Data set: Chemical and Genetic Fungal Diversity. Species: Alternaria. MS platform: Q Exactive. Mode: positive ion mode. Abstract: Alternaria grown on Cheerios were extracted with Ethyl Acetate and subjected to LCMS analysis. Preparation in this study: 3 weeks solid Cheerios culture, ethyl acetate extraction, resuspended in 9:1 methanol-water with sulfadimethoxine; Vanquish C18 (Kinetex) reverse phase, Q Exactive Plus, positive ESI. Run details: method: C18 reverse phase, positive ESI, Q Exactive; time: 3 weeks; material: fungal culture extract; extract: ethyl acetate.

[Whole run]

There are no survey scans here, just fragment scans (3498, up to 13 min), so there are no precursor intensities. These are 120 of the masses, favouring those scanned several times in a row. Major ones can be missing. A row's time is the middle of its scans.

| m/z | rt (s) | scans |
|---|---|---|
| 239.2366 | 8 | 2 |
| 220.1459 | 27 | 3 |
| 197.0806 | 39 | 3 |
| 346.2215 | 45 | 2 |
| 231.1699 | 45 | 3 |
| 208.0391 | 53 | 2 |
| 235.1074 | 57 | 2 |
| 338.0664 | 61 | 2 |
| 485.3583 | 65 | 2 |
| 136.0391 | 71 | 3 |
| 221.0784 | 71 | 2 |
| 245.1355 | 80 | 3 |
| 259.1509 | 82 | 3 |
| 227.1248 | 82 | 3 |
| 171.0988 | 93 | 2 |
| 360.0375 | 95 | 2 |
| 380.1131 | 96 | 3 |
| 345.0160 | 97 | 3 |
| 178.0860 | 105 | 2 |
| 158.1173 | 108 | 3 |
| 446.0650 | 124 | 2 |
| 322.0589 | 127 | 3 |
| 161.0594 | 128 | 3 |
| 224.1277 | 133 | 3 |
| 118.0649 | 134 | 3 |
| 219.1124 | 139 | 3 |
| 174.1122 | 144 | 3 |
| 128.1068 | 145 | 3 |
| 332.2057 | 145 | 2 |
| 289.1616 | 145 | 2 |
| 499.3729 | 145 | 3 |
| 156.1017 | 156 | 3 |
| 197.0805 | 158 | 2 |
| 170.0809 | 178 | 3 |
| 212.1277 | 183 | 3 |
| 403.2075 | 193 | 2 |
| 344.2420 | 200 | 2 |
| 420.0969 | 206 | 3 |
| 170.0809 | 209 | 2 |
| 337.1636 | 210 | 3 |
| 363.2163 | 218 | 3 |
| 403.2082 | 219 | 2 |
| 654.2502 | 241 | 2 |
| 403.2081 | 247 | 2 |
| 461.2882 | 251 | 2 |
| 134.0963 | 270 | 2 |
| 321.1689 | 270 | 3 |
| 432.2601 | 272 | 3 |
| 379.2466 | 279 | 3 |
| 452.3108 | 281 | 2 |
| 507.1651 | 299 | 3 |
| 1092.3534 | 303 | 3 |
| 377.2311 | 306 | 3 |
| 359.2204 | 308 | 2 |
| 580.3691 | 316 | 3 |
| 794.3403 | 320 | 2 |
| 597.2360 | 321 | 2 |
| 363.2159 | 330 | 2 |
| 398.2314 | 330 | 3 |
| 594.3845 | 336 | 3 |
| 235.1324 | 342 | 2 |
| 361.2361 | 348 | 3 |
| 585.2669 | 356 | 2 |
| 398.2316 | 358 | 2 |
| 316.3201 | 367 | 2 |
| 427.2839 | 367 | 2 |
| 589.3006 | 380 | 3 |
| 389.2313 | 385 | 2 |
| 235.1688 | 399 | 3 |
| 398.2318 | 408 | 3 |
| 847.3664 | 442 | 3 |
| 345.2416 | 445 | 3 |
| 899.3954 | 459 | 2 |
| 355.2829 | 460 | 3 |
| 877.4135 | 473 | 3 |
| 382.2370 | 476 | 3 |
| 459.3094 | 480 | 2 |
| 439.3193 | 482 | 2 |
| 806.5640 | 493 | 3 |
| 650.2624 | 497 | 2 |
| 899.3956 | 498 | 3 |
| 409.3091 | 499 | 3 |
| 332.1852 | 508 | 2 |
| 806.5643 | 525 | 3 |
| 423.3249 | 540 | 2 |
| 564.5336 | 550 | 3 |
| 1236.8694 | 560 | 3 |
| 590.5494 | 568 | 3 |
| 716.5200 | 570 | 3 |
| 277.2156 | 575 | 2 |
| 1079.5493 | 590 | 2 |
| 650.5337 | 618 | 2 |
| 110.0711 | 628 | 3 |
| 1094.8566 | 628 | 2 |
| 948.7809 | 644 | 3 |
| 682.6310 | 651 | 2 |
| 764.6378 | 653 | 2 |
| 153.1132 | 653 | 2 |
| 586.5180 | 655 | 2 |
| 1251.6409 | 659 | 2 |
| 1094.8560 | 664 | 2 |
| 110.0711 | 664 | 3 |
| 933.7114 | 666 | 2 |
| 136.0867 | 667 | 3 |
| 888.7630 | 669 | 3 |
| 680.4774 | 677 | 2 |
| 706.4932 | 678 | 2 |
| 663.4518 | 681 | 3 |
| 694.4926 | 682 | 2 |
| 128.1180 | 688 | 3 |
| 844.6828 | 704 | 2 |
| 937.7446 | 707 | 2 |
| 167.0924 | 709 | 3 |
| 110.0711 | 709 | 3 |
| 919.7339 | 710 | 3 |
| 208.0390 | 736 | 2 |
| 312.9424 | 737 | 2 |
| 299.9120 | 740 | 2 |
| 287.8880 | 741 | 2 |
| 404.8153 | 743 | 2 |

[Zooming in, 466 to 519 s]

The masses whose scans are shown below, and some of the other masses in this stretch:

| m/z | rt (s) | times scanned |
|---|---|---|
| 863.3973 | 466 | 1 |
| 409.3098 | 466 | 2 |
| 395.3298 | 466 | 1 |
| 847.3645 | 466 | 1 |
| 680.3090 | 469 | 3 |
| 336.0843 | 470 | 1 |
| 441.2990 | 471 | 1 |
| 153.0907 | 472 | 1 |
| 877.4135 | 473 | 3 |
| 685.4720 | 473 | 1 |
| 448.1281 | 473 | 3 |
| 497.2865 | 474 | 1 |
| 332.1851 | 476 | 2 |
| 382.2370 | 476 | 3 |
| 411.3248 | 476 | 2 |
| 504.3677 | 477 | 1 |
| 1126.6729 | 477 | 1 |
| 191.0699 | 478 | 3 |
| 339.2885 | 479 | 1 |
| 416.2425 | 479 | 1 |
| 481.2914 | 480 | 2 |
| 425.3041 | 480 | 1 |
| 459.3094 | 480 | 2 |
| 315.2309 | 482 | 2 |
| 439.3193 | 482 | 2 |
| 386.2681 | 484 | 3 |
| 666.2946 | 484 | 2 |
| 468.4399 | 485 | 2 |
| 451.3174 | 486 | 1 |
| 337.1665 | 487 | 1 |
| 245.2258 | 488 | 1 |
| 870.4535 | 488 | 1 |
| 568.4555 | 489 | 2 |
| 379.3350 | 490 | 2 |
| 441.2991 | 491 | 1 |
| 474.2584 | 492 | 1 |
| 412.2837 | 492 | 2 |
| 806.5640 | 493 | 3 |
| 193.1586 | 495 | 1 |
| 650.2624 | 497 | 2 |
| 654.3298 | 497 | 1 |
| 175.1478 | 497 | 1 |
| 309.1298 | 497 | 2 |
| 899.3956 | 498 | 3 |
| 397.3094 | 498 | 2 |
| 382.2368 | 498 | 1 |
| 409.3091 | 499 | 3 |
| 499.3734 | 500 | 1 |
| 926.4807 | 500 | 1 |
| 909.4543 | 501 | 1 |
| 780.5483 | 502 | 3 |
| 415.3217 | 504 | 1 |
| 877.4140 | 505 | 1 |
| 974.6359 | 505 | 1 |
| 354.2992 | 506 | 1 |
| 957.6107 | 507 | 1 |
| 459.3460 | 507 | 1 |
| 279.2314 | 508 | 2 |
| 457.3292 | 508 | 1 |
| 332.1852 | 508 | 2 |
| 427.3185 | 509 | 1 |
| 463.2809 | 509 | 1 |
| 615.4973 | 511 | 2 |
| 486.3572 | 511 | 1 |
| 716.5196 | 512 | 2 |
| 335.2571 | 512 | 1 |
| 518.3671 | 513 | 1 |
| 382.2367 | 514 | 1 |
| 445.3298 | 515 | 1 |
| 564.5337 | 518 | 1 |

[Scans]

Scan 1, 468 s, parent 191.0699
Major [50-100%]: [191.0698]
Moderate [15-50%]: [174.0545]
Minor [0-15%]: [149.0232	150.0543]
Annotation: Probably not a sample metabolite as such: calcium adduct ion, CaC5H15N2O3+. A better scan would help confirm this.

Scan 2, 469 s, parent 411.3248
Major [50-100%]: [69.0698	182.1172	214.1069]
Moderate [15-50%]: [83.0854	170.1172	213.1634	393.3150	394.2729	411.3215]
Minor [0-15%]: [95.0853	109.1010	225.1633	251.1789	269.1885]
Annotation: Ion formula C28H43O2+; adduct and structure open. A better scan would help confirm this.

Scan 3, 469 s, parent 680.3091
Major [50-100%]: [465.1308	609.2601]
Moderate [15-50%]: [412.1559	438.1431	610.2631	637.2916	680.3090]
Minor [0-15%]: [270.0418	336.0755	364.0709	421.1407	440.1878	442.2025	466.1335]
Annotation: No confident formula. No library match.

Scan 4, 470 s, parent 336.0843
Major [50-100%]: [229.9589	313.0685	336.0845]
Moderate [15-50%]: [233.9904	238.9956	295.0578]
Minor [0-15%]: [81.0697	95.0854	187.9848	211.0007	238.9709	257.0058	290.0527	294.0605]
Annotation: Small ions: 95.0854 C7H11+, 81.0697 C6H9+. No confident formula. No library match.

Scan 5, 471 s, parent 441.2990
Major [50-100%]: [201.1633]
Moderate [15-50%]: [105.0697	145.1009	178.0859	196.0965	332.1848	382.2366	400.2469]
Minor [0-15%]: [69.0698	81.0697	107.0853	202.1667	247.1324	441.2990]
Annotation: Ion formula C28H41O4+; adduct and structure open. A better scan would help confirm this.
Assigned peaks: 69.0698 = C5H9+ | 81.0697 = C6H9+ | 105.0697 = C8H9+ | 107.0853 = C8H11+ | 145.1009 = C11H13+ | 201.1633 = C15H21+ | 247.1324 = C15H19O3+ | 441.2990 = precursor

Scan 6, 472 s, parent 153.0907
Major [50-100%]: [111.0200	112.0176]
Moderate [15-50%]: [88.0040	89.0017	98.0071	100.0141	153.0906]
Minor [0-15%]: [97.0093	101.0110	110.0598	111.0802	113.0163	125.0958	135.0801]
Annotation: Ion formula C9H13O2+; adduct and structure open. A better scan would help confirm this. Some main peaks are unassigned, so the spectrum may be mixed.

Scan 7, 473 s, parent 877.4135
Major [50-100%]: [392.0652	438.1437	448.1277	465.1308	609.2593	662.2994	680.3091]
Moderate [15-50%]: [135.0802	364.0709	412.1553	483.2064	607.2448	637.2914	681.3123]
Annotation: Small ions: 135.0802 C9H11O+. No confident formula. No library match.

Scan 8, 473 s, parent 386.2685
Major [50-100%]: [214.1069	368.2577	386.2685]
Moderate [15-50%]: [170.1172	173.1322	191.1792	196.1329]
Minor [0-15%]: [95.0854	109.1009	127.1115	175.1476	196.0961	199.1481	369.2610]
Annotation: Ion C24H36NO3+, likely [M+H]+ of C24H35NO3; structure open.
Assigned peaks: 95.0854 = C7H11+ | 109.1009 = C8H13+ | 127.1115 = C8H15O+ | 170.1172 = C9H16NO2+ | 173.1322 = C13H17+ | 175.1476 = C13H19+ | 191.1792 = C14H23+ | 196.0961 = C10H14NO3+ | 196.1329 = C11H18NO2+ | 199.1481 = C15H19+ | 368.2577 = C24H34NO2+ | 386.2685 = precursor

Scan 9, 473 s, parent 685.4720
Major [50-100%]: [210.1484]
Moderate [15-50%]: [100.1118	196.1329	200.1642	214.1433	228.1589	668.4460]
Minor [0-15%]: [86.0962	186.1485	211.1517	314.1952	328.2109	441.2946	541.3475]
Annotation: Ion C35H65N4O9+, likely [M+NH4]+ of C35H61N3O9; structure open.
Assigned peaks: 86.0962 = C5H12N+ | 100.1118 = C6H14N+ | 186.1485 = C10H20NO2+ | 196.1329 = C11H18NO2+ | 200.1642 = C11H22NO2+ | 210.1484 = C12H20NO2+ | 214.1433 = C11H20NO3+ | 228.1589 = C12H22NO3+ | 314.1952 = C16H28NO5+ | 328.2109 = C17H30NO5+ | 441.2946 = C23H41N2O6+ | 541.3475 = C28H49N2O8+ | 668.4460 = C35H62N3O9+
Candidates for C35H61N3O9 [M+NH4]+, with the chance of each: Enniatin A1, CCC(C)C1C(=O)OC(C(C)C)C(=O)N(C)C(C(C)CC)C(=O)OC(C(C)C)C(=O)N(C)C(C(C)C)C(=O)OC(C(C)C)C(=O)N1C: 10% | CCC(C)C1C(=O)OC(C(C)C)C(=O)N(C)C(CC(C)C)C(=O)OC(C(C)C)C(=O)N(C)C(C(C)C)C(=O)OC(C(C)C)C(=O)N1C: 3% | none of these: 87%

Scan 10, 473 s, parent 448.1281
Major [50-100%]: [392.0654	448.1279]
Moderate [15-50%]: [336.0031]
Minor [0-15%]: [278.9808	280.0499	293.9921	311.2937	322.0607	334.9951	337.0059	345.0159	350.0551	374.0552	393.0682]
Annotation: Reads as metal adduct ion.

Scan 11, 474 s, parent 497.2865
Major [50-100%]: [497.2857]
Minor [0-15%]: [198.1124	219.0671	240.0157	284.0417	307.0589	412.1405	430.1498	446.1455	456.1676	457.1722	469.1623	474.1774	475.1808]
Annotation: Ion formula C28H42NaO6+; adduct and structure open. Another ion of the same compound would help confirm this.

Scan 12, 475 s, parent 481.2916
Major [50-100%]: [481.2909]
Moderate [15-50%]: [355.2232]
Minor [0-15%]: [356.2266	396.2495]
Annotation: Ion C28H42NaO5+, likely [M+Na]+ of C28H42O5; structure open.
Assigned peaks: 355.2232 = C21H32NaO3+ | 481.2909 = precursor

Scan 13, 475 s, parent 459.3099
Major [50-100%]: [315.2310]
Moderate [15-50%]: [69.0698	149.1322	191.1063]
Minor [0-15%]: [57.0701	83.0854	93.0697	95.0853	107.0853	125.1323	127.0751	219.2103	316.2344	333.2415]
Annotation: Elutes with scan 12, and together they fit one molecule, C28H42O5, as [M+Na]+ there and [M+H]+ here. [M+H]+ of C28H42O5; a weak lead is Chaxine B, CC(C)C(C)C=CC(C)C1CCC2C(=CC(=O)OC3(C)CCC(O)CC3=O)C(=O)CCC21C or something close to it.
Assigned peaks: 57.0701 = C4H9+ | 69.0698 = C5H9+ | 83.0854 = C6H11+ | 93.0697 = C7H9+ | 95.0853 = C7H11+ | 107.0853 = C8H11+ | 125.1323 = C9H17+ | 127.0751 = C7H11O2+ | 149.1322 = C11H17+ | 191.1063 = C12H15O2+ | 219.2103 = C16H27+ | 315.2310 = C21H31O2+ | 333.2415 = C21H33O3+
Candidates for C28H42O5 [M+H]+, with the chance of each: Chaxine B, CC(C)C(C)C=CC(C)C1CCC2C(=CC(=O)OC3(C)CCC(O)CC3=O)C(=O)CCC21C: 41% | CC(C)C(C)C=CC(C)C1CCC2C(=CC(=O)OC3CCC(C)(O)C(=O)C3)C(=O)CCC21C: 16% | none of these: 43%

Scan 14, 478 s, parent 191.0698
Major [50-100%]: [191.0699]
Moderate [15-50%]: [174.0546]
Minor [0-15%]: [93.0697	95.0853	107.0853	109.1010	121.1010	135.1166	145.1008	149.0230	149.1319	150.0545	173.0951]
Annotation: Probably not a sample metabolite as such: calcium adduct ion, CaC5H15N2O3+.

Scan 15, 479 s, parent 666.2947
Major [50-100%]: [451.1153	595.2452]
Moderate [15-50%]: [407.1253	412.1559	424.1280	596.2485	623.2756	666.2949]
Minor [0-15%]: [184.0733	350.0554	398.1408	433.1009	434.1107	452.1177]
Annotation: No confident formula. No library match.

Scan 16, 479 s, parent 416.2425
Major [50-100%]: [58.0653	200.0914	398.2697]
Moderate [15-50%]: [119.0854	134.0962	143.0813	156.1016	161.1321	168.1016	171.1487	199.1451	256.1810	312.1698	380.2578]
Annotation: Ion C24H34NO5+, likely [M+H]+ of C24H33NO5; structure open. A better scan would help confirm this.
Assigned peaks: 58.0653 = C3H8N+ | 119.0854 = C9H11+ | 134.0962 = C9H12N+ | 156.1016 = C8H14NO2+ | 161.1321 = C12H17+ | 168.1016 = C9H14NO2+ | 200.0914 = C9H14NO4+ | 256.1810 = C18H24O+•

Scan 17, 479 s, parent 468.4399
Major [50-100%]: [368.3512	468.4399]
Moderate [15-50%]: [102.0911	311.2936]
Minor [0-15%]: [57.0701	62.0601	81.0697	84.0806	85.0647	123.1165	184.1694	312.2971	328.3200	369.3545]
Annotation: Likely CCCCCCCCCCCCCCCCCC(=O)OCCN1C(C)(C)CC(O)CC1(C)C or a close isomer (C29H57NO3, [M+H]+).
Assigned peaks: 57.0701 = C4H9+ | 62.0601 = C2H8NO+ | 81.0697 = C6H9+ | 84.0806 = C5H10N+ | 85.0647 = C5H9O+ | 102.0911 = C5H12NO+ | 123.1165 = C9H15+ | 311.2936 = C20H39O2+ | 328.3200 = C20H42NO2+ | 368.3512 = C23H46NO2+ | 468.4399 = precursor

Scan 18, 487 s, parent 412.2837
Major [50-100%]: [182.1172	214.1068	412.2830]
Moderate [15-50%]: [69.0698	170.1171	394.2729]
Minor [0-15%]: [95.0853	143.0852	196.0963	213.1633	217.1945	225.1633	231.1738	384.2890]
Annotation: Ion formula C26H38NO3+; adduct and structure open. Likely class: Prenol lipids.
Assigned peaks: 69.0698 = C5H9+ | 95.0853 = C7H11+ | 143.0852 = C11H11+ | 170.1171 = C9H16NO2+ | 182.1172 = C10H16NO2+ | 196.0963 = C10H14NO3+ | 213.1633 = C16H21+ | 217.1945 = C16H25+ | 225.1633 = C17H21+ | 231.1738 = C16H23O+ | 384.2890 = C25H38NO2+ | 394.2729 = C26H36NO2+ | 412.2830 = precursor

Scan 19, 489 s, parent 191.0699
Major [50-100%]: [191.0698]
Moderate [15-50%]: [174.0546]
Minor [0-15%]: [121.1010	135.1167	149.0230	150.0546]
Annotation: Probably not a sample metabolite as such: calcium adduct ion, CaC5H15N2O3+. A better scan would help confirm this.

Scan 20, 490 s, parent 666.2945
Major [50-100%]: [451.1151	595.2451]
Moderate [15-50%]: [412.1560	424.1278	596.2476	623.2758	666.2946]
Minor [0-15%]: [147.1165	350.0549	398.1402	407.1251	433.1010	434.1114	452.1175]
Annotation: Small ions: 147.1165 C11H15+. No confident formula. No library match.

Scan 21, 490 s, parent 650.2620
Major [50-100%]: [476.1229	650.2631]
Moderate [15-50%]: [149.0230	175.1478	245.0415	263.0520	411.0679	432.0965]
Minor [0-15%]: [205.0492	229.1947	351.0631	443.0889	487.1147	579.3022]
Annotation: Ion formula probably C34H42NaO11+. What was isolated is the M+1 isotope of that ion.

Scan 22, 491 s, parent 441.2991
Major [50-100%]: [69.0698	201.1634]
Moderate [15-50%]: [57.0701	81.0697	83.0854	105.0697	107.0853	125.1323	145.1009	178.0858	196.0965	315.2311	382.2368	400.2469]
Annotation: Ion C28H41O4+, likely [M+H]+ of C28H40O4; structure open.
Assigned peaks: 57.0701 = C4H9+ | 69.0698 = C5H9+ | 81.0697 = C6H9+ | 83.0854 = C6H11+ | 105.0697 = C8H9+ | 107.0853 = C8H11+ | 125.1323 = C9H17+ | 145.1009 = C11H13+ | 201.1634 = C15H21+ | 315.2311 = C21H31O2+

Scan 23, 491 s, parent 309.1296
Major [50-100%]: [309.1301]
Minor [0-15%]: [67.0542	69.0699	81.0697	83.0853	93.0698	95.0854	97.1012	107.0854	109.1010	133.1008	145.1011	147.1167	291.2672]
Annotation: Ion formula probably C14H22NaO6+.
Assigned peaks: 67.0542 = C5H7+ | 69.0699 = C5H9+ | 81.0697 = C6H9+ | 83.0853 = C6H11+ | 93.0698 = C7H9+ | 95.0854 = C7H11+ | 97.1012 = C7H13+ | 107.0854 = C8H11+ | 109.1010 = C8H13+ | 133.1008 = C10H13+ | 145.1011 = C11H13+ | 147.1167 = C11H15+ | 309.1301 = precursor

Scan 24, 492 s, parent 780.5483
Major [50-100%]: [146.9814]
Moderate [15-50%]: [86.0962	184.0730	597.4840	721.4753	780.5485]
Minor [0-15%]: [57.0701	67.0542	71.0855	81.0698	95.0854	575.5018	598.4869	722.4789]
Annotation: Ion C42H80NNaO8P+, likely [M+Na]+ of C42H80NO8P; structure open. Likely class: Glycerophospholipids.
Assigned peaks: 57.0701 = C4H9+ | 67.0542 = C5H7+ | 71.0855 = C5H11+ | 81.0698 = C6H9+ | 86.0962 = C5H12N+ | 95.0854 = C7H11+ | 146.9814 = C2H5NaO4P+ | 721.4753 = C39H71NaO8P+ | 780.5485 = precursor

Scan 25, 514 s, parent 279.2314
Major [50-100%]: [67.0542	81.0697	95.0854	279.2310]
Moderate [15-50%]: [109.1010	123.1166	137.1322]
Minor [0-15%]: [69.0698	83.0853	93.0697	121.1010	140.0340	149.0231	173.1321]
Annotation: Ion formula C18H31O2+; adduct and structure open. Likely class: Fatty Acyls.
Assigned peaks: 67.0542 = C5H7+ | 69.0698 = C5H9+ | 81.0697 = C6H9+ | 83.0853 = C6H11+ | 93.0697 = C7H9+ | 95.0854 = C7H11+ | 109.1010 = C8H13+ | 121.1010 = C9H13+ | 123.1166 = C9H15+ | 137.1322 = C10H17+ | 279.2310 = precursor

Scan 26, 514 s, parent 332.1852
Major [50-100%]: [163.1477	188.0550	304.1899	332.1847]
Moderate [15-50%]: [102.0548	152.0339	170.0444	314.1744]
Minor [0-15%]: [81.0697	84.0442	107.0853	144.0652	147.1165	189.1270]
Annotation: Ion formula C19H26NO4+; adduct and structure open.
Assigned peaks: 81.0697 = C6H9+ | 84.0442 = C4H6NO+ | 102.0548 = C4H8NO2+ | 107.0853 = C8H11+ | 144.0652 = C6H10NO3+ | 147.1165 = C11H15+ | 152.0339 = C7H6NO3+ | 163.1477 = C12H19+ | 170.0444 = C7H8NO4+ | 189.1270 = C13H17O+ | 304.1899 = C18H26NO3+ | 314.1744 = C19H24NO3+ | 332.1847 = precursor

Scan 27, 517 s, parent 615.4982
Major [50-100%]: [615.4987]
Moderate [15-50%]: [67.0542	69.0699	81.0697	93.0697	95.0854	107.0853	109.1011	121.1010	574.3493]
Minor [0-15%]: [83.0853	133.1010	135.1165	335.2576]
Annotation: Ion C39H67O5+, likely [M+H]+ of C39H66O5; structure open.
Assigned peaks: 67.0542 = C5H7+ | 69.0699 = C5H9+ | 81.0697 = C6H9+ | 83.0853 = C6H11+ | 93.0697 = C7H9+ | 95.0854 = C7H11+ | 107.0853 = C8H11+ | 109.1011 = C8H13+ | 121.1010 = C9H13+ | 133.1010 = C10H13+ | 135.1165 = C10H15+ | 335.2576 = C21H35O3+ | 615.4987 = precursor

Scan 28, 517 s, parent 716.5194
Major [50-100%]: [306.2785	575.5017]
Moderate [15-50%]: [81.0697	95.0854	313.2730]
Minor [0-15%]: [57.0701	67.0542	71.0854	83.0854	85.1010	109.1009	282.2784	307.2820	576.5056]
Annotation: PE 34:2, C39H74NO8P, [M+H]+; phosphatidylethanolamine by its class-specific fragments.
Assigned peaks: 57.0701 = C4H9+ | 67.0542 = C5H7+ | 71.0854 = C5H11+ | 81.0697 = C6H9+ | 83.0854 = C6H11+ | 85.1010 = C6H13+ | 95.0854 = C7H11+ | 109.1009 = C8H13+ | 282.2784 = C18H36NO+ | 306.2785 = C20H36NO+ | 313.2730 = C19H37O3+ | 575.5017 = C37H67O4+

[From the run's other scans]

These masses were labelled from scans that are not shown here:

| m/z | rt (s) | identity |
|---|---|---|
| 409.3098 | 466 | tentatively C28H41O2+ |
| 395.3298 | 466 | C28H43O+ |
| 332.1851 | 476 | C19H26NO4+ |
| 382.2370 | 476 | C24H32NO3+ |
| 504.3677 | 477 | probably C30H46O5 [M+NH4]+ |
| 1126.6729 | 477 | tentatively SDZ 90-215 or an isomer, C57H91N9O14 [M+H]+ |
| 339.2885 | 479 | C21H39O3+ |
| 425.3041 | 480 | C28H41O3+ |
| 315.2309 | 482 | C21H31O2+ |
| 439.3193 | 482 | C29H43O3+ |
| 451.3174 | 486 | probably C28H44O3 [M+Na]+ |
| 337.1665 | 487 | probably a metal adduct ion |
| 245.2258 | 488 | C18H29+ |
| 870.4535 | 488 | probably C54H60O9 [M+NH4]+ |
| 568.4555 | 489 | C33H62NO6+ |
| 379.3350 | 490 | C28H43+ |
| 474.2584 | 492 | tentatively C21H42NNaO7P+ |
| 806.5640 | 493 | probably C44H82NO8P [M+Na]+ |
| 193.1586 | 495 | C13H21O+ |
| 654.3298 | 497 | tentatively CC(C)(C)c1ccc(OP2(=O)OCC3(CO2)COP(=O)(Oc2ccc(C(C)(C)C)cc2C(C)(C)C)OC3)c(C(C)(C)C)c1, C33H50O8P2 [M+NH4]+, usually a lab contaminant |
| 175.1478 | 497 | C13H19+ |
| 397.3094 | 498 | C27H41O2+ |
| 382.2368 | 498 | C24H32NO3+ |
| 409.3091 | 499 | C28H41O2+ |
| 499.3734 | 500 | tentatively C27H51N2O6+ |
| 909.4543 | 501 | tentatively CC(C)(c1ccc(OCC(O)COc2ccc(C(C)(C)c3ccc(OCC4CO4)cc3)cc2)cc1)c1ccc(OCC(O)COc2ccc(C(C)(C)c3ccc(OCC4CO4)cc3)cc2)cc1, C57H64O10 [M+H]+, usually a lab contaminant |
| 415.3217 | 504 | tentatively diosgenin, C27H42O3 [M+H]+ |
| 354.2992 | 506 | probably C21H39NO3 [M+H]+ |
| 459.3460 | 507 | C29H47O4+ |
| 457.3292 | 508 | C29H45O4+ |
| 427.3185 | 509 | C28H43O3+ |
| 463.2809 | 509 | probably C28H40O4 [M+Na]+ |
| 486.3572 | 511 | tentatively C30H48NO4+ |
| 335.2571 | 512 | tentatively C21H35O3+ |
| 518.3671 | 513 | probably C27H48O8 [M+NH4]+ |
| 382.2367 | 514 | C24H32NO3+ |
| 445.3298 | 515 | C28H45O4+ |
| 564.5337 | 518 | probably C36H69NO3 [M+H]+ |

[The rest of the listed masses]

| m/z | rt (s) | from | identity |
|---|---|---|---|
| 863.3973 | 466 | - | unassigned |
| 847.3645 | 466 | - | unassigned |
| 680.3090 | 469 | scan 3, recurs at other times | unassigned (perhaps background, or a peak's tail) |
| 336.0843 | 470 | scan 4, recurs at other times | unassigned (perhaps background, or a peak's tail) |
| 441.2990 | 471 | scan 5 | probably C28H41O4+ |
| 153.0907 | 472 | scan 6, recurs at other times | probably C9H13O2+ (the spectrum may be mixed) (perhaps background, or a peak's tail) |
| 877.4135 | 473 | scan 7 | unassigned |
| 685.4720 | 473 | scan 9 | probably C35H61N3O9 [M+NH4]+ |
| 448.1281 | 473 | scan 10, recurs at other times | probably a metal adduct ion (perhaps background, or a peak's tail) |
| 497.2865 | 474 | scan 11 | probably C28H42NaO6+ |
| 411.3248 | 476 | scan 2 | probably C28H43O2+ |
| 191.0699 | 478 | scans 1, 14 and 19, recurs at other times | probably a calcium adduct ion (perhaps background, or a peak's tail) |
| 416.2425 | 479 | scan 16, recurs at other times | probably C24H33NO5 [M+H]+ (perhaps background, or a peak's tail) |
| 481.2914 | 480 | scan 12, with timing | probably [M+Na]+ of the molecule that gives 459.3094 (tentatively Chaxine B or an isomer) |
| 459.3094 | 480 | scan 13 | tentatively Chaxine B or an isomer, C28H42O5 [M+H]+ |
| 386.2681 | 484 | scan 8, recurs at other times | probably C24H35NO3 [M+H]+ (perhaps background, or a peak's tail) |
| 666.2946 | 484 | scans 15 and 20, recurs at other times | unassigned (perhaps background, or a peak's tail) |
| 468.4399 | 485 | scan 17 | likely CCCCCCCCCCCCCCCCCC(=O)OCCN1C(C)(C)CC(O)CC1(C)C or an isomer, C29H57NO3 [M+H]+, usually a lab contaminant |
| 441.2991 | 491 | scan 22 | probably C28H40O4 [M+H]+ |
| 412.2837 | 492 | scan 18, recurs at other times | C26H38NO3+ (perhaps background, or a peak's tail) |
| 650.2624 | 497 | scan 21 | perhaps an isotope peak of C34H42NaO11+ |
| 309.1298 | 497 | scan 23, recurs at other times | tentatively C14H22NaO6+ (perhaps background, or a peak's tail) |
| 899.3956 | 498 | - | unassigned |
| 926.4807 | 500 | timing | probably [M+NH4]+ of the molecule that gives 909.4543 (C57H64O10), usually a lab contaminant |
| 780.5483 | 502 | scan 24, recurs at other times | probably C42H80NO8P [M+Na]+ (perhaps background, or a peak's tail) |
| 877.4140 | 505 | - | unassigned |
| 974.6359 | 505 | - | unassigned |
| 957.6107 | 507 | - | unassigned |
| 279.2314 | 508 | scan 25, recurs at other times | C18H31O2+ (perhaps background, or a peak's tail) |
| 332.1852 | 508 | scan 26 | C19H26NO4+ |
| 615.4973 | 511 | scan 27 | probably C39H66O5 [M+H]+ |
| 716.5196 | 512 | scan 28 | PE 34:2, C39H74NO8P [M+H]+ |

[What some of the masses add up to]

- At 480 s, 2 masses probably come from one molecule, tentatively Chaxine B or an isomer (C28H42O5): 459.3094 [M+H]+ and 481.2914 [M+Na]+.
- At 501 s, 2 masses probably come from one molecule, tentatively CC(C)(c1ccc(OCC(O)COc2ccc(C(C)(C)c3ccc(OCC4CO4)cc3)cc2)cc1)c1ccc(OCC(O)COc2ccc(C(C)(C)c3ccc(OCC4CO4)cc3)cc2)cc1 (C57H64O10), usually a lab contaminant: 909.4543 [M+H]+ and 926.4807 [M+NH4]+.